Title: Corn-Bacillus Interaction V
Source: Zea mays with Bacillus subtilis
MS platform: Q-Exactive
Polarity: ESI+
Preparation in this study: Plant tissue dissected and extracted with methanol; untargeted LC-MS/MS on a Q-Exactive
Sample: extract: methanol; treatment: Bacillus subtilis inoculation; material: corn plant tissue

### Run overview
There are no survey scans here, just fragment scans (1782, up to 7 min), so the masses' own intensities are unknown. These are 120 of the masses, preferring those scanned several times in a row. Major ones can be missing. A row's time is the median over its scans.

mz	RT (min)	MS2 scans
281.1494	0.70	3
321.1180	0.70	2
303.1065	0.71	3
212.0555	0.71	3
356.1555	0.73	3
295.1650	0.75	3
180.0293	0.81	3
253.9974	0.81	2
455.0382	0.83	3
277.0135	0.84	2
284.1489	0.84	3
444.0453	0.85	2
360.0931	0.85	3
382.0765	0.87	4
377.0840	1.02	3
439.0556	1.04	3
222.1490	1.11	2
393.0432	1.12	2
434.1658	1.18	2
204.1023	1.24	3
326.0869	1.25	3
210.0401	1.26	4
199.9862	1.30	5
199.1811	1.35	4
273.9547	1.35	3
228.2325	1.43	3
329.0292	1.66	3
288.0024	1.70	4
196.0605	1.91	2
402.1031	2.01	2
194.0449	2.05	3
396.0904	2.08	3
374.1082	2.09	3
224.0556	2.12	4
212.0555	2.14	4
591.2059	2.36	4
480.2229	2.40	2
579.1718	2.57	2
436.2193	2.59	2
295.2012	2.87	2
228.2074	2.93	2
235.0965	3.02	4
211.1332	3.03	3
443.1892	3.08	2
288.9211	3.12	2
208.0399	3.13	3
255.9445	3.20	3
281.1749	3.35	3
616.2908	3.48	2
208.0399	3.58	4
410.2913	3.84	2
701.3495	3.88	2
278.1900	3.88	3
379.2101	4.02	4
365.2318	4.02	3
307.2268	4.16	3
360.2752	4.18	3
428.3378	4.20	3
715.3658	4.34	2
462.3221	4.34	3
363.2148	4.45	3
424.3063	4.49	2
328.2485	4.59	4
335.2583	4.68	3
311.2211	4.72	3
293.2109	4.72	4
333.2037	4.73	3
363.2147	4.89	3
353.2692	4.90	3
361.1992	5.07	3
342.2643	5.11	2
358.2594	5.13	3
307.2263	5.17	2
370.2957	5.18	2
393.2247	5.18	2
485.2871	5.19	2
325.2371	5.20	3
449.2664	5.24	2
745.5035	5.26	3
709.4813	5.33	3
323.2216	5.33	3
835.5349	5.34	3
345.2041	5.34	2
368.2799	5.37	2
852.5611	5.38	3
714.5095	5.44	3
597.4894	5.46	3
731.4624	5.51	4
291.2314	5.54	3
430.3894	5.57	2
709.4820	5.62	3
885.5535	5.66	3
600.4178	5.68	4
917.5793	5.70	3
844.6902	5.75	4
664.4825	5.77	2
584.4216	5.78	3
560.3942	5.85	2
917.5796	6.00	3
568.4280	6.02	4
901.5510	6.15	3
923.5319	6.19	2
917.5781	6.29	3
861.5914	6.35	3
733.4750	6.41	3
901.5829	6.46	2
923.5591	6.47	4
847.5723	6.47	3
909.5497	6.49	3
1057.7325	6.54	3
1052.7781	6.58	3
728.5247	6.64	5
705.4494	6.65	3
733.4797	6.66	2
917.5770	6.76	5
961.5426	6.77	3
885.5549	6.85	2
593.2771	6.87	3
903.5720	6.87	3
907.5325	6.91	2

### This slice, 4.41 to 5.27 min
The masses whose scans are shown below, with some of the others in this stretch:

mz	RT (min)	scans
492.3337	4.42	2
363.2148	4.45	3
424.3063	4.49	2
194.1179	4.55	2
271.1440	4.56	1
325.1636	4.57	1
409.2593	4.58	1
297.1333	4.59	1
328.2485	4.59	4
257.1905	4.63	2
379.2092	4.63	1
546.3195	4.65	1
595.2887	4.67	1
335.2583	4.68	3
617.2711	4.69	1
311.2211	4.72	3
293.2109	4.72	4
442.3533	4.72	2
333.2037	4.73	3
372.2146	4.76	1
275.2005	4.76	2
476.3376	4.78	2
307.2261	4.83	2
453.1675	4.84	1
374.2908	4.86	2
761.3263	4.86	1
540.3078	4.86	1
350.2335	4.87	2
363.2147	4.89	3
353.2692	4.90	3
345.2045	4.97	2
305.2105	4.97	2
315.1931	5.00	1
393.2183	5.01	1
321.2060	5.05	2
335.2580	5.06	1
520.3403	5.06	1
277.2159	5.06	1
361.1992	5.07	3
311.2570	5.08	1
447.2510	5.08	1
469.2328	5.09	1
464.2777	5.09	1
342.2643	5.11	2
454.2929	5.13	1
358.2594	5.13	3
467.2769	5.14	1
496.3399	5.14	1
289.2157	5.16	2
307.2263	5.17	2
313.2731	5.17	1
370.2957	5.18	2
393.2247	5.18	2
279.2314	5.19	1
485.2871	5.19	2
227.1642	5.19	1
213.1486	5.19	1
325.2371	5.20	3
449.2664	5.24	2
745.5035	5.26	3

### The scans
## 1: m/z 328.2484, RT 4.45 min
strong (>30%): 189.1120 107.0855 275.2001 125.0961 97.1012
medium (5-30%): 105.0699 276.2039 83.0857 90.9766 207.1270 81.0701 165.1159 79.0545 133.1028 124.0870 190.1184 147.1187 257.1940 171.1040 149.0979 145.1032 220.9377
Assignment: Likely formula C18H30O4 ([M+NH4]+, ion C18H34NO4+). Confidence 0.94.
Peak formulas, by exact mass: 79.0545: C6H7+; 81.0701: C6H9+; 83.0857: C6H11+; 97.1012: C7H13+; 105.0699: C8H9+; 107.0855: C8H11+; 125.0961: C8H13O+; 165.1159: C10H15NO+•; 171.1040: C12H13N+•; 189.1120: C9H17O4+ (loss of C9H17N); 275.2001: C18H27O2+ (loss of 2 H2O + NH3)

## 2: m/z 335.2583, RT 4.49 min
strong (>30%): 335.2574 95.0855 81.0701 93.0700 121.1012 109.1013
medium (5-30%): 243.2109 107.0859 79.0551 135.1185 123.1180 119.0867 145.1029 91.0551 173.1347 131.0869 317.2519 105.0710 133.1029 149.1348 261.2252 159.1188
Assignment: The ion is C21H35O3+. A better scan would help confirm this. Confidence 0.98.
Peak formulas, by exact mass: 79.0551: C6H7+; 81.0701: C6H9+; 91.0551: C7H7+; 93.0700: C7H9+; 95.0855: C7H11+; 107.0859: C8H11+; 109.1013: C8H13+; 121.1012: C9H13+; 243.2109: C18H27+ (loss of C3H8O3); 335.2574: C21H35O3+ (precursor)

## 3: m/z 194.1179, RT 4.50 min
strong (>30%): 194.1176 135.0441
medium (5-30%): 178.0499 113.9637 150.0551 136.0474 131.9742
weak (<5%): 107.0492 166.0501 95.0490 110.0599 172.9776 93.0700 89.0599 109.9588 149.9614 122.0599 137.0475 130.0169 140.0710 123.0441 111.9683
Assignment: Likely formula C11H15NO2 ([M+H]+, ion C11H16NO2+). Confidence 0.74.
Peak formulas, by exact mass: 107.0492: C7H7O+ (loss of C4H9NO); 135.0441: C8H7O2+ (loss of C3H9N); 150.0551: C8H8NO2+ (loss of C3H8); 194.1176: C11H16NO2+ (precursor)

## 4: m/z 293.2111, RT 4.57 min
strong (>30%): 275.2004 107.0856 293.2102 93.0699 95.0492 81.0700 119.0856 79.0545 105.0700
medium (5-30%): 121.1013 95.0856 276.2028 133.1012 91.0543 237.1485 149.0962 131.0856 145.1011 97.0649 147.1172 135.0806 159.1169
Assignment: The ion is C18H29O3+. Confidence 1.00.
Peak formulas, by exact mass: 79.0545: C6H7+; 81.0700: C6H9+; 91.0543: C7H7+; 93.0699: C7H9+; 95.0492: C6H7O+ (loss of C12H22O2); 95.0856: C7H11+ (loss of C11H18O3); 97.0649: C6H9O+ (loss of C12H20O2); 105.0700: C8H9+ (loss of C10H20O3); 107.0856: C8H11+ (loss of C10H18O3); 119.0856: C9H11+ (loss of C9H18O3); 121.1013: C9H13+ (loss of C9H16O3); 131.0856: C10H11+ (loss of C8H18O3); 133.1012: C10H13+ (loss of C8H16O3); 135.0806: C9H11O+ (loss of C9H18O2); 145.1011: C11H13+ (loss of C7H16O3); 147.1172: C11H15+ (loss of C7H14O3); 149.0962: C10H13O+ (loss of C8H16O2); 159.1169: C12H15+ (loss of C6H14O3); 237.1485: C14H21O3+ (loss of C4H8); 275.2004: C18H27O2+ (loss of H2O); 293.2102: C18H29O3+ (precursor)

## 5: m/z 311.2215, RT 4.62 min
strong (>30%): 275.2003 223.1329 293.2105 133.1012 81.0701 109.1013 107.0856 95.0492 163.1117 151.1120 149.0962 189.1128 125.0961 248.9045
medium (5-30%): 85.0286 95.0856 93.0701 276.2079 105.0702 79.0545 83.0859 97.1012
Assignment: The ion is C18H31O4+. Confidence 1.00.
Peak formulas, by exact mass: 79.0545: C6H7+; 81.0701: C6H9+; 83.0859: C6H11+; 85.0286: C4H5O2+; 93.0701: C7H9+; 95.0492: C6H7O+; 95.0856: C7H11+; 97.1012: C7H13+; 105.0702: C8H9+; 107.0856: C8H11+; 109.1013: C8H13+; 125.0961: C8H13O+ (loss of C10H18O3); 133.1012: C10H13+ (loss of C8H18O4); 149.0962: C10H13O+ (loss of C8H18O3); 151.1120: C10H15O+ (loss of C8H16O3); 163.1117: C11H15O+ (loss of C7H16O3); 189.1128: C9H17O4+ (loss of C9H14); 223.1329: C13H19O3+ (loss of C5H12O); 275.2003: C18H27O2+ (loss of 2 H2O); 276.2079: C18H28O2+•; 293.2105: C18H29O3+ (loss of H2O)

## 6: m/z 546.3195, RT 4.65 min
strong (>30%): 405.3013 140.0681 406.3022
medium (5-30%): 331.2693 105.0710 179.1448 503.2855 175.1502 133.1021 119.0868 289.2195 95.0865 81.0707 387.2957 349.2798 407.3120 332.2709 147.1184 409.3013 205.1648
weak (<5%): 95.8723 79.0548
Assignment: The ion is C27H49NO8P+. A better scan would help confirm this.

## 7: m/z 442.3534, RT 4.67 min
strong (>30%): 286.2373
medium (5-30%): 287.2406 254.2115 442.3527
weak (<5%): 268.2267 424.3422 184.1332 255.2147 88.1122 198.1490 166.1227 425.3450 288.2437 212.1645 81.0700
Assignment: Tentative composition C25H48NO5+. Confidence 0.69.
Peak formulas, by exact mass: 254.2115: C15H28NO2+ (loss of C10H20O3); 268.2267: C16H30NO2+ (loss of C9H18O3); 286.2373: C16H32NO3+ (loss of C9H16O2); 424.3422: C25H46NO4+ (loss of H2O); 442.3527: C25H48NO5+ (precursor)

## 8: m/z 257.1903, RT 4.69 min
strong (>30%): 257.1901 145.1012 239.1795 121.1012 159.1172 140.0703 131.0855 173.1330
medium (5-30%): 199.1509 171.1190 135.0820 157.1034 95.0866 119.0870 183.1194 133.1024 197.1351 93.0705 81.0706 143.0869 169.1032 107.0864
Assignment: The ion is C18H25O+. Another ion of the same compound would help confirm this. Confidence 0.95.
Peak formulas, by exact mass: 81.0706: C6H9+ (loss of C12H16O); 93.0705: C7H9+ (loss of C11H16O); 95.0866: C7H11+ (loss of C11H14O); 107.0864: C8H11+ (loss of C10H14O); 121.1012: C9H13+ (loss of C9H12O); 131.0855: C10H11+ (loss of C8H14O); 145.1012: C11H13+ (loss of C7H12O); 159.1172: C12H15+ (loss of C6H10O); 173.1330: C13H17+ (loss of C5H8O); 239.1795: C18H23+ (loss of H2O); 257.1901: C18H25O+ (precursor)

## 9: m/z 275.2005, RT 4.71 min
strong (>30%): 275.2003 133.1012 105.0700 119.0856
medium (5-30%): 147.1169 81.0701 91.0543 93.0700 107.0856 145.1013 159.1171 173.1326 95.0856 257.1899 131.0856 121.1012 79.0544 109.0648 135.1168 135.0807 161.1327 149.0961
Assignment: The ion is C18H27O2+. Confidence 1.00. Class: Fatty Acyls.
Peak formulas, by exact mass: 79.0544: C6H7+ (loss of C12H20O2); 81.0701: C6H9+ (loss of C12H18O2); 91.0543: C7H7+ (loss of C11H20O2); 93.0700: C7H9+ (loss of C11H18O2); 95.0856: C7H11+ (loss of C11H16O2); 105.0700: C8H9+ (loss of C10H18O2); 107.0856: C8H11+ (loss of C10H16O2); 109.0648: C7H9O+ (loss of C11H18O); 119.0856: C9H11+ (loss of C9H16O2); 121.1012: C9H13+ (loss of C9H14O2); 131.0856: C10H11+ (loss of C8H16O2); 133.1012: C10H13+ (loss of C8H14O2); 135.0807: C9H11O+ (loss of C9H16O); 135.1168: C10H15+ (loss of C8H12O2); 145.1013: C11H13+ (loss of C7H14O2); 147.1169: C11H15+ (loss of C7H12O2); 149.0961: C10H13O+ (loss of C8H14O); 159.1171: C12H15+ (loss of C6H12O2); 161.1327: C12H17+ (loss of C6H10O2); 173.1326: C13H17+ (loss of C5H10O2); 257.1899: C18H25O+ (loss of H2O); 275.2003: C18H27O2+ (precursor)

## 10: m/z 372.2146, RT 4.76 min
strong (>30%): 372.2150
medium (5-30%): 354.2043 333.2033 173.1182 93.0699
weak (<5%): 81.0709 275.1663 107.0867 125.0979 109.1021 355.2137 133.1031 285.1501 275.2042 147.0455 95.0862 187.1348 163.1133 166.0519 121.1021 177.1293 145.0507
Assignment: Likely formula C20H31NO4 ([M+Na]+, ion C20H31NNaO4+). Another ion of the same compound would help confirm this. Confidence 0.89.
Peak formulas, by exact mass: 81.0709: C6H9+; 93.0699: C7H9+; 95.0862: C7H11+; 109.1021: C8H13+; 121.1021: C9H13+; 173.1182: C9H17O3+ (loss of C11H14NNaO); 187.1348: C13H17N+•; 333.2033: C18H30NaO4+ (loss of C2HN); 354.2043: C20H29NNaO3+ (loss of H2O); 355.2137: C20H30NNaO3+•; 372.2150: C20H31NNaO4+ (precursor)

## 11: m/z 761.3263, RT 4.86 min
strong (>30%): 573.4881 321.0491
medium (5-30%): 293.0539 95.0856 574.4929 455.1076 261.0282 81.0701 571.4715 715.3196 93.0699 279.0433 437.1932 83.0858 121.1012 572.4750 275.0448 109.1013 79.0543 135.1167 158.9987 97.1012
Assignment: Neutral losses: CH2O2 to 715.3196. Fragments with one fitting formula: 135.1167 C10H15+, 121.1012 C9H13+, 109.1013 C8H13+, 97.1012 C7H13+, 95.0856 C7H11+, 93.0699 C7H9+, 83.0858 C6H11+, 81.0701 C6H9+, 79.0543 C6H7+.

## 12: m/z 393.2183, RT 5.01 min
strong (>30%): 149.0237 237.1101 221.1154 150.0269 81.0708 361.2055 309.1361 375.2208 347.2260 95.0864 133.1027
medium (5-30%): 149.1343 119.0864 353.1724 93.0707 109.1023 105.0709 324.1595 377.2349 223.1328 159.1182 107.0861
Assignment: Fragments with one fitting formula: 107.0861 C8H11+, 93.0707 C7H9+.

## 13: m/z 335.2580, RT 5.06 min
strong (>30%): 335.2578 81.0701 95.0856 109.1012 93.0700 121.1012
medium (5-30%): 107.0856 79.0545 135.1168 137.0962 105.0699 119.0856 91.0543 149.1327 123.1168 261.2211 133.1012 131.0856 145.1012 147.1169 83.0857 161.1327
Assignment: The ion is C21H35O3+. Confidence 1.00.
Peak formulas, by exact mass: 79.0545: C6H7+; 81.0701: C6H9+; 83.0857: C6H11+; 91.0543: C7H7+; 93.0700: C7H9+; 95.0856: C7H11+; 105.0699: C8H9+; 107.0856: C8H11+; 109.1012: C8H13+; 119.0856: C9H11+; 121.1012: C9H13+; 123.1168: C9H15+; 131.0856: C10H11+; 133.1012: C10H13+; 135.1168: C10H15+; 137.0962: C9H13O+ (loss of C12H22O2); 145.1012: C11H13+ (loss of C10H22O3); 147.1169: C11H15+ (loss of C10H20O3); 149.1327: C11H17+ (loss of C10H18O3); 161.1327: C12H17+ (loss of C9H18O3); 261.2211: C18H29O+ (loss of C3H6O2); 335.2578: C21H35O3+ (precursor)

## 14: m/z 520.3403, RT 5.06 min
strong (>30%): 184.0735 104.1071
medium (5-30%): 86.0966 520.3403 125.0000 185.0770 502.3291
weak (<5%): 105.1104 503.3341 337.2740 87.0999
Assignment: [M+H]+ of LPC 18:2, C26H50NO7P (rule-based lipid annotation).
Peak formulas, by exact mass: 86.0966: C5H12N+; 104.1071: C5H14NO+; 125.0000: C2H6O4P+; 184.0735: C5H15NO4P+; 502.3291: C26H49NO6P+ (loss of H2O); 520.3403: C26H51NO7P+ (precursor)

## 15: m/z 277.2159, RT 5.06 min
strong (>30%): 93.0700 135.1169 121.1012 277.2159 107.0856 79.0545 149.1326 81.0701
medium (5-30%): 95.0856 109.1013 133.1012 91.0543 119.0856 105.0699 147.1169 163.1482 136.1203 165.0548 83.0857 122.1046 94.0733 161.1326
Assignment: The ion is C18H29O2+. Confidence 1.00.
Peak formulas, by exact mass: 79.0545: C6H7+ (loss of C12H22O2); 81.0701: C6H9+ (loss of C12H20O2); 83.0857: C6H11+ (loss of C12H18O2); 91.0543: C7H7+ (loss of C11H22O2); 93.0700: C7H9+ (loss of C11H20O2); 95.0856: C7H11+ (loss of C11H18O2); 105.0699: C8H9+ (loss of C10H20O2); 107.0856: C8H11+ (loss of C10H18O2); 109.1013: C8H13+ (loss of C10H16O2); 119.0856: C9H11+ (loss of C9H18O2); 121.1012: C9H13+ (loss of C9H16O2); 133.1012: C10H13+ (loss of C8H16O2); 135.1169: C10H15+ (loss of C8H14O2); 147.1169: C11H15+ (loss of C7H14O2); 149.1326: C11H17+ (loss of C7H12O2); 161.1326: C12H17+ (loss of C6H12O2); 163.1482: C12H19+ (loss of C6H10O2); 277.2159: C18H29O2+ (precursor)

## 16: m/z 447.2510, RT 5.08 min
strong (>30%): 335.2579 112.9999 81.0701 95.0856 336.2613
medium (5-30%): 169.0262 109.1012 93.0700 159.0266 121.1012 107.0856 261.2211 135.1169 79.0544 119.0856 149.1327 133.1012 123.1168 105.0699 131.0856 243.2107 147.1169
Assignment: Likely formula C22H39O7P ([M+H]+, ion C22H40O7P+). Confidence 0.98. Class: Glycerophospholipids.
Candidates for C22H39O7P [M+H]+, with the chance of each: CCC=CCC=CCC=CCCCCCCCC(=O)OCC(O)COP(=O)(O)OC (in silico) 0.11; CCC=CCC=CCC=CCCCCCCCC(=O)OC(CO)COP(=O)(O)OC (in silico) 0.04; other 0.85
Peak formulas, by exact mass: 79.0544: C6H7+; 81.0701: C6H9+; 93.0700: C7H9+; 95.0856: C7H11+; 105.0699: C8H9+; 107.0856: C8H11+; 109.1012: C8H13+; 112.9999: CH6O4P+; 119.0856: C9H11+; 121.1012: C9H13+; 123.1168: C9H15+; 131.0856: C10H11+; 133.1012: C10H13+; 135.1169: C10H15+; 147.1169: C11H15+; 149.1327: C11H17+; 169.0262: C4H10O5P+; 243.2107: C18H27+; 261.2211: C18H29O+ (loss of C4H11O6P); 335.2579: C21H35O3+ (loss of CH5O4P)

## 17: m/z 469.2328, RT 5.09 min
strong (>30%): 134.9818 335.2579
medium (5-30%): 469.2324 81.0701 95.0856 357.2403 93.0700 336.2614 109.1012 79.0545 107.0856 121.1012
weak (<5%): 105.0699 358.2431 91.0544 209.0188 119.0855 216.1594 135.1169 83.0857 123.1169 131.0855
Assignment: Appears at about the same time as scan 16, and together they fit one molecule, C22H39O7P, as [M+H]+ there and [M+Na]+ here. That would make the ion C22H39NaO7P+.
Peak formulas, by exact mass: 79.0545: C6H7+; 81.0701: C6H9+; 93.0700: C7H9+; 95.0856: C7H11+; 107.0856: C8H11+; 109.1012: C8H13+; 121.1012: C9H13+; 134.9818: CH5NaO4P+; 335.2579: C21H35O3+ (loss of CH4NaO4P); 469.2324: C22H39NaO7P+ (precursor)

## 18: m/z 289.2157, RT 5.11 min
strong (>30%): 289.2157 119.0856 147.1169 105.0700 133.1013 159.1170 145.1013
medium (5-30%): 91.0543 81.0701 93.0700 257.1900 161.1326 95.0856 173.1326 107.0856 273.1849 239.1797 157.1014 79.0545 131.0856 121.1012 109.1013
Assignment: The ion is C19H29O2+. Confidence 1.00.
Peak formulas, by exact mass: 79.0545: C6H7+; 81.0701: C6H9+; 91.0543: C7H7+ (loss of C12H22O2); 93.0700: C7H9+ (loss of C12H20O2); 95.0856: C7H11+ (loss of C12H18O2); 105.0700: C8H9+ (loss of C11H20O2); 107.0856: C8H11+ (loss of C11H18O2); 109.1013: C8H13+ (loss of C11H16O2); 119.0856: C9H11+ (loss of C10H18O2); 121.1012: C9H13+ (loss of C10H16O2); 131.0856: C10H11+ (loss of C9H18O2); 133.1013: C10H13+ (loss of C9H16O2); 145.1013: C11H13+ (loss of C8H16O2); 147.1169: C11H15+ (loss of C8H14O2); 157.1014: C12H13+ (loss of C7H16O2); 159.1170: C12H15+ (loss of C7H14O2); 161.1326: C12H17+ (loss of C7H12O2); 173.1326: C13H17+ (loss of C6H12O2); 239.1797: C18H23+; 257.1900: C18H25O+ (loss of CH4O); 273.1849: C18H25O2+ (loss of CH4); 289.2157: C19H29O2+ (precursor)

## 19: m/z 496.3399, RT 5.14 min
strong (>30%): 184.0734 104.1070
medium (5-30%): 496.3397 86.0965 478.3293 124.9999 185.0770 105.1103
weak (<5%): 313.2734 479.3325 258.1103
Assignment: LPC 16:0, C24H50NO7P, [M+H]+; lysophosphatidylcholine by its class-specific fragments.
Peak formulas, by exact mass: 86.0965: C5H12N+; 104.1070: C5H14NO+; 124.9999: C2H6O4P+; 184.0734: C5H15NO4P+; 478.3293: C24H49NO6P+ (loss of H2O); 496.3397: C24H51NO7P+ (precursor)

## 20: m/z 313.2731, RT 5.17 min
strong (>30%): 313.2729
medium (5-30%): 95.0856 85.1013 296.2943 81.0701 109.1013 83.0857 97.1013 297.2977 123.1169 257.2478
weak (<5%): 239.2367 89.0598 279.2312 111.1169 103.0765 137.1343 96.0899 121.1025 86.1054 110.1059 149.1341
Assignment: The ion is C19H37O3+. May be an in-source fragment. Confidence 0.97.
Peak formulas, by exact mass: 81.0701: C6H9+; 83.0857: C6H11+; 85.1013: C6H13+; 95.0856: C7H11+; 97.1013: C7H13+; 109.1013: C8H13+; 111.1169: C8H15+; 123.1169: C9H15+ (loss of C10H22O3); 239.2367: C16H31O+ (loss of C3H6O2); 257.2478: C16H33O2+ (loss of C3H4O); 279.2312: C18H31O2+; 313.2729: C19H37O3+ (precursor)

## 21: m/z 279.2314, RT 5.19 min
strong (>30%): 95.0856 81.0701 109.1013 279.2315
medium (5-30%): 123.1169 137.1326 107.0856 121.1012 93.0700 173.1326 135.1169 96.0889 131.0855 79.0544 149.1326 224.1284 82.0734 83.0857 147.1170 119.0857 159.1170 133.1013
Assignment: [M+H]+ of FA 18:3, C18H30O2; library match, given at the level the spectrum supports. Belongs to fatty acid.
Peak formulas, by exact mass: 79.0544: C6H7+; 81.0701: C6H9+ (loss of C12H22O2); 83.0857: C6H11+ (loss of C12H20O2); 93.0700: C7H9+ (loss of C11H22O2); 95.0856: C7H11+ (loss of C11H20O2); 107.0856: C8H11+ (loss of C10H20O2); 109.1013: C8H13+ (loss of C10H18O2); 119.0857: C9H11+ (loss of C9H20O2); 121.1012: C9H13+ (loss of C9H18O2); 123.1169: C9H15+ (loss of C9H16O2); 131.0855: C10H11+; 133.1013: C10H13+ (loss of C8H18O2); 135.1169: C10H15+ (loss of C8H16O2); 137.1326: C10H17+ (loss of C8H14O2); 147.1170: C11H15+ (loss of C7H16O2); 149.1326: C11H17+ (loss of C7H14O2); 279.2315: C18H31O2+ (precursor)

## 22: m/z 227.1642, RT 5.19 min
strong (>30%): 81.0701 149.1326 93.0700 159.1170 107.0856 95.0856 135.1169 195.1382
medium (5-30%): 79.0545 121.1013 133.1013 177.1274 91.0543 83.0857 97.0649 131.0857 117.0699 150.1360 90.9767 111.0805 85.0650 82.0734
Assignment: The ion is C13H23O3+. Confidence 1.00.
Peak formulas, by exact mass: 79.0545: C6H7+ (loss of C7H16O3); 81.0701: C6H9+ (loss of C7H14O3); 83.0857: C6H11+ (loss of C7H12O3); 85.0650: C5H9O+ (loss of C8H14O2); 91.0543: C7H7+; 93.0700: C7H9+ (loss of C6H14O3); 95.0856: C7H11+ (loss of C6H12O3); 97.0649: C6H9O+ (loss of C7H14O2); 107.0856: C8H11+ (loss of C5H12O3); 111.0805: C7H11O+ (loss of C6H12O2); 117.0699: C9H9+; 121.1013: C9H13+ (loss of C4H10O3); 131.0857: C10H11+; 133.1013: C10H13+; 135.1169: C10H15+ (loss of C3H8O3); 149.1326: C11H17+ (loss of C2H6O3); 159.1170: C12H15+; 177.1274: C12H17O+; 195.1382: C12H19O2+ (loss of CH4O)

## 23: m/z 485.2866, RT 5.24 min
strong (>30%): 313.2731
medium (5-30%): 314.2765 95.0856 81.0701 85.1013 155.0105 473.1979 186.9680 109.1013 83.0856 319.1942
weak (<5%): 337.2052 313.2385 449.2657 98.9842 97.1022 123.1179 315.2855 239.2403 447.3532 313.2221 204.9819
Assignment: Level 3: C22H45O9P | [M+H]+ | LPG 16:0 or isomer. Compound class: lysophosphatidylglycerol.
Peak formulas, by exact mass: 109.1013: C8H13+; 155.0105: C3H8O5P+; 313.2731: C19H37O3+ (loss of C3H9O6P); 449.2657: C22H42O7P+ (loss of 2 H2O)

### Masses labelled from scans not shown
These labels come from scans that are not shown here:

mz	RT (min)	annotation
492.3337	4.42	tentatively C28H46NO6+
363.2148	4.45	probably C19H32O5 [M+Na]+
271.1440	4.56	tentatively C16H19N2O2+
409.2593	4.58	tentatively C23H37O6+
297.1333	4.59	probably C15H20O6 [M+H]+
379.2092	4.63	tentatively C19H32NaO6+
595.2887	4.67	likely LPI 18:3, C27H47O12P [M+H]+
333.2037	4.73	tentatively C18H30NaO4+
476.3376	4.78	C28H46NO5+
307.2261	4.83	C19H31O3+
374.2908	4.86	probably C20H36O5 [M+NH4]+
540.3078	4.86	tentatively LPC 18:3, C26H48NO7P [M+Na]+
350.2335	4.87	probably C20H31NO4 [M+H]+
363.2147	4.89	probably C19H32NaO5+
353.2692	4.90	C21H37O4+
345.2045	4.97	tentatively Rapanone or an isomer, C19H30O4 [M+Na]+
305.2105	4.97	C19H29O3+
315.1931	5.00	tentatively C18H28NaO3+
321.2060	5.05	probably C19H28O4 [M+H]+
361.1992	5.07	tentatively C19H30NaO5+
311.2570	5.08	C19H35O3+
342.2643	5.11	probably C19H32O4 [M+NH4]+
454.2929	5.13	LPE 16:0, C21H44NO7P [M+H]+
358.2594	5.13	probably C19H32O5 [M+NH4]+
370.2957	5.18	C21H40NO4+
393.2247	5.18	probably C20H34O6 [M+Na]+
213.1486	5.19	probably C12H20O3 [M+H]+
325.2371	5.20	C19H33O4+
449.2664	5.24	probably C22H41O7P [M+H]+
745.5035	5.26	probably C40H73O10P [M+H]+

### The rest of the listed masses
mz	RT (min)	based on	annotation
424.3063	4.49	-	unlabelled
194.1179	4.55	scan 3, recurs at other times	probably C11H15NO2 [M+H]+ (perhaps background, or a peak's tail)
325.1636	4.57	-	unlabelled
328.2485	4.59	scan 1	probably C18H30O4 [M+NH4]+
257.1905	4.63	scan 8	probably C18H25O+
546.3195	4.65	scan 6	probably C27H49NO8P+
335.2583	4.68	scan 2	probably C21H35O3+
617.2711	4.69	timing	probably [M+Na]+ of the molecule that gives 595.2887 (likely LPI 18:3)
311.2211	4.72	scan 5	C18H31O4+
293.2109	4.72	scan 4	C18H29O3+
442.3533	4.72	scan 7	tentatively C25H48NO5+
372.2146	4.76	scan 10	probably C20H31NO4 [M+Na]+
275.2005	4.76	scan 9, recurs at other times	C18H27O2+ (perhaps background, or a peak's tail)
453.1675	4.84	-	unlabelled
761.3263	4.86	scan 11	unlabelled
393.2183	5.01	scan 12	unlabelled
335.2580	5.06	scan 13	C21H35O3+
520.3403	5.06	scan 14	LPC 18:2, C26H50NO7P [M+H]+
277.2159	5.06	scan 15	C18H29O2+
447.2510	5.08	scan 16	probably C22H39O7P [M+H]+
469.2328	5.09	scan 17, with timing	probably [M+Na]+ of the molecule that gives 447.2510 (C22H39O7P)
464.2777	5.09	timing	probably [M+NH4]+ of the molecule that gives 447.2510 (C22H39O7P)
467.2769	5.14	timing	probably [M+H-H2O]+ of the molecule that gives 485.2871 (tentatively LPG 16:0 or an isomer)
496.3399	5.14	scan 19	LPC 16:0, C24H50NO7P [M+H]+
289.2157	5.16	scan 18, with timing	probably [M+H-2H2O]+ of the molecule that gives 342.2643 (C19H32O4)
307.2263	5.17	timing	probably [M+H-H2O]+ of the molecule that gives 342.2643 (C19H32O4)
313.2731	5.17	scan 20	C19H37O3+
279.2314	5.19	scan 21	putatively FA 18:3, C18H30O2 [M+H]+
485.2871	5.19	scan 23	tentatively LPG 16:0 or an isomer, C22H45O9P [M+H]+
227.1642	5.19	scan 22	C13H23O3+

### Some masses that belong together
- At 4.67 min, 2 masses probably come from one molecule, likely LPI 18:3 (C27H47O12P): 595.2887 [M+H]+ and 617.2711 [M+Na]+.
- At 5.08 min, 3 masses probably come from one molecule, C22H39O7P: 447.2510 [M+H]+, 469.2328 [M+Na]+ and 464.2777 [M+NH4]+.
- At 5.11 min, 3 masses probably come from one molecule, C19H32O4: 342.2643 [M+NH4]+, 307.2263 [M+H-H2O]+ and 289.2157 [M+H-2H2O]+.
- At 5.19 min, 2 masses probably come from one molecule, tentatively LPG 16:0 or an isomer (C22H45O9P): 485.2871 [M+H]+ and 467.2769 [M+H-H2O]+.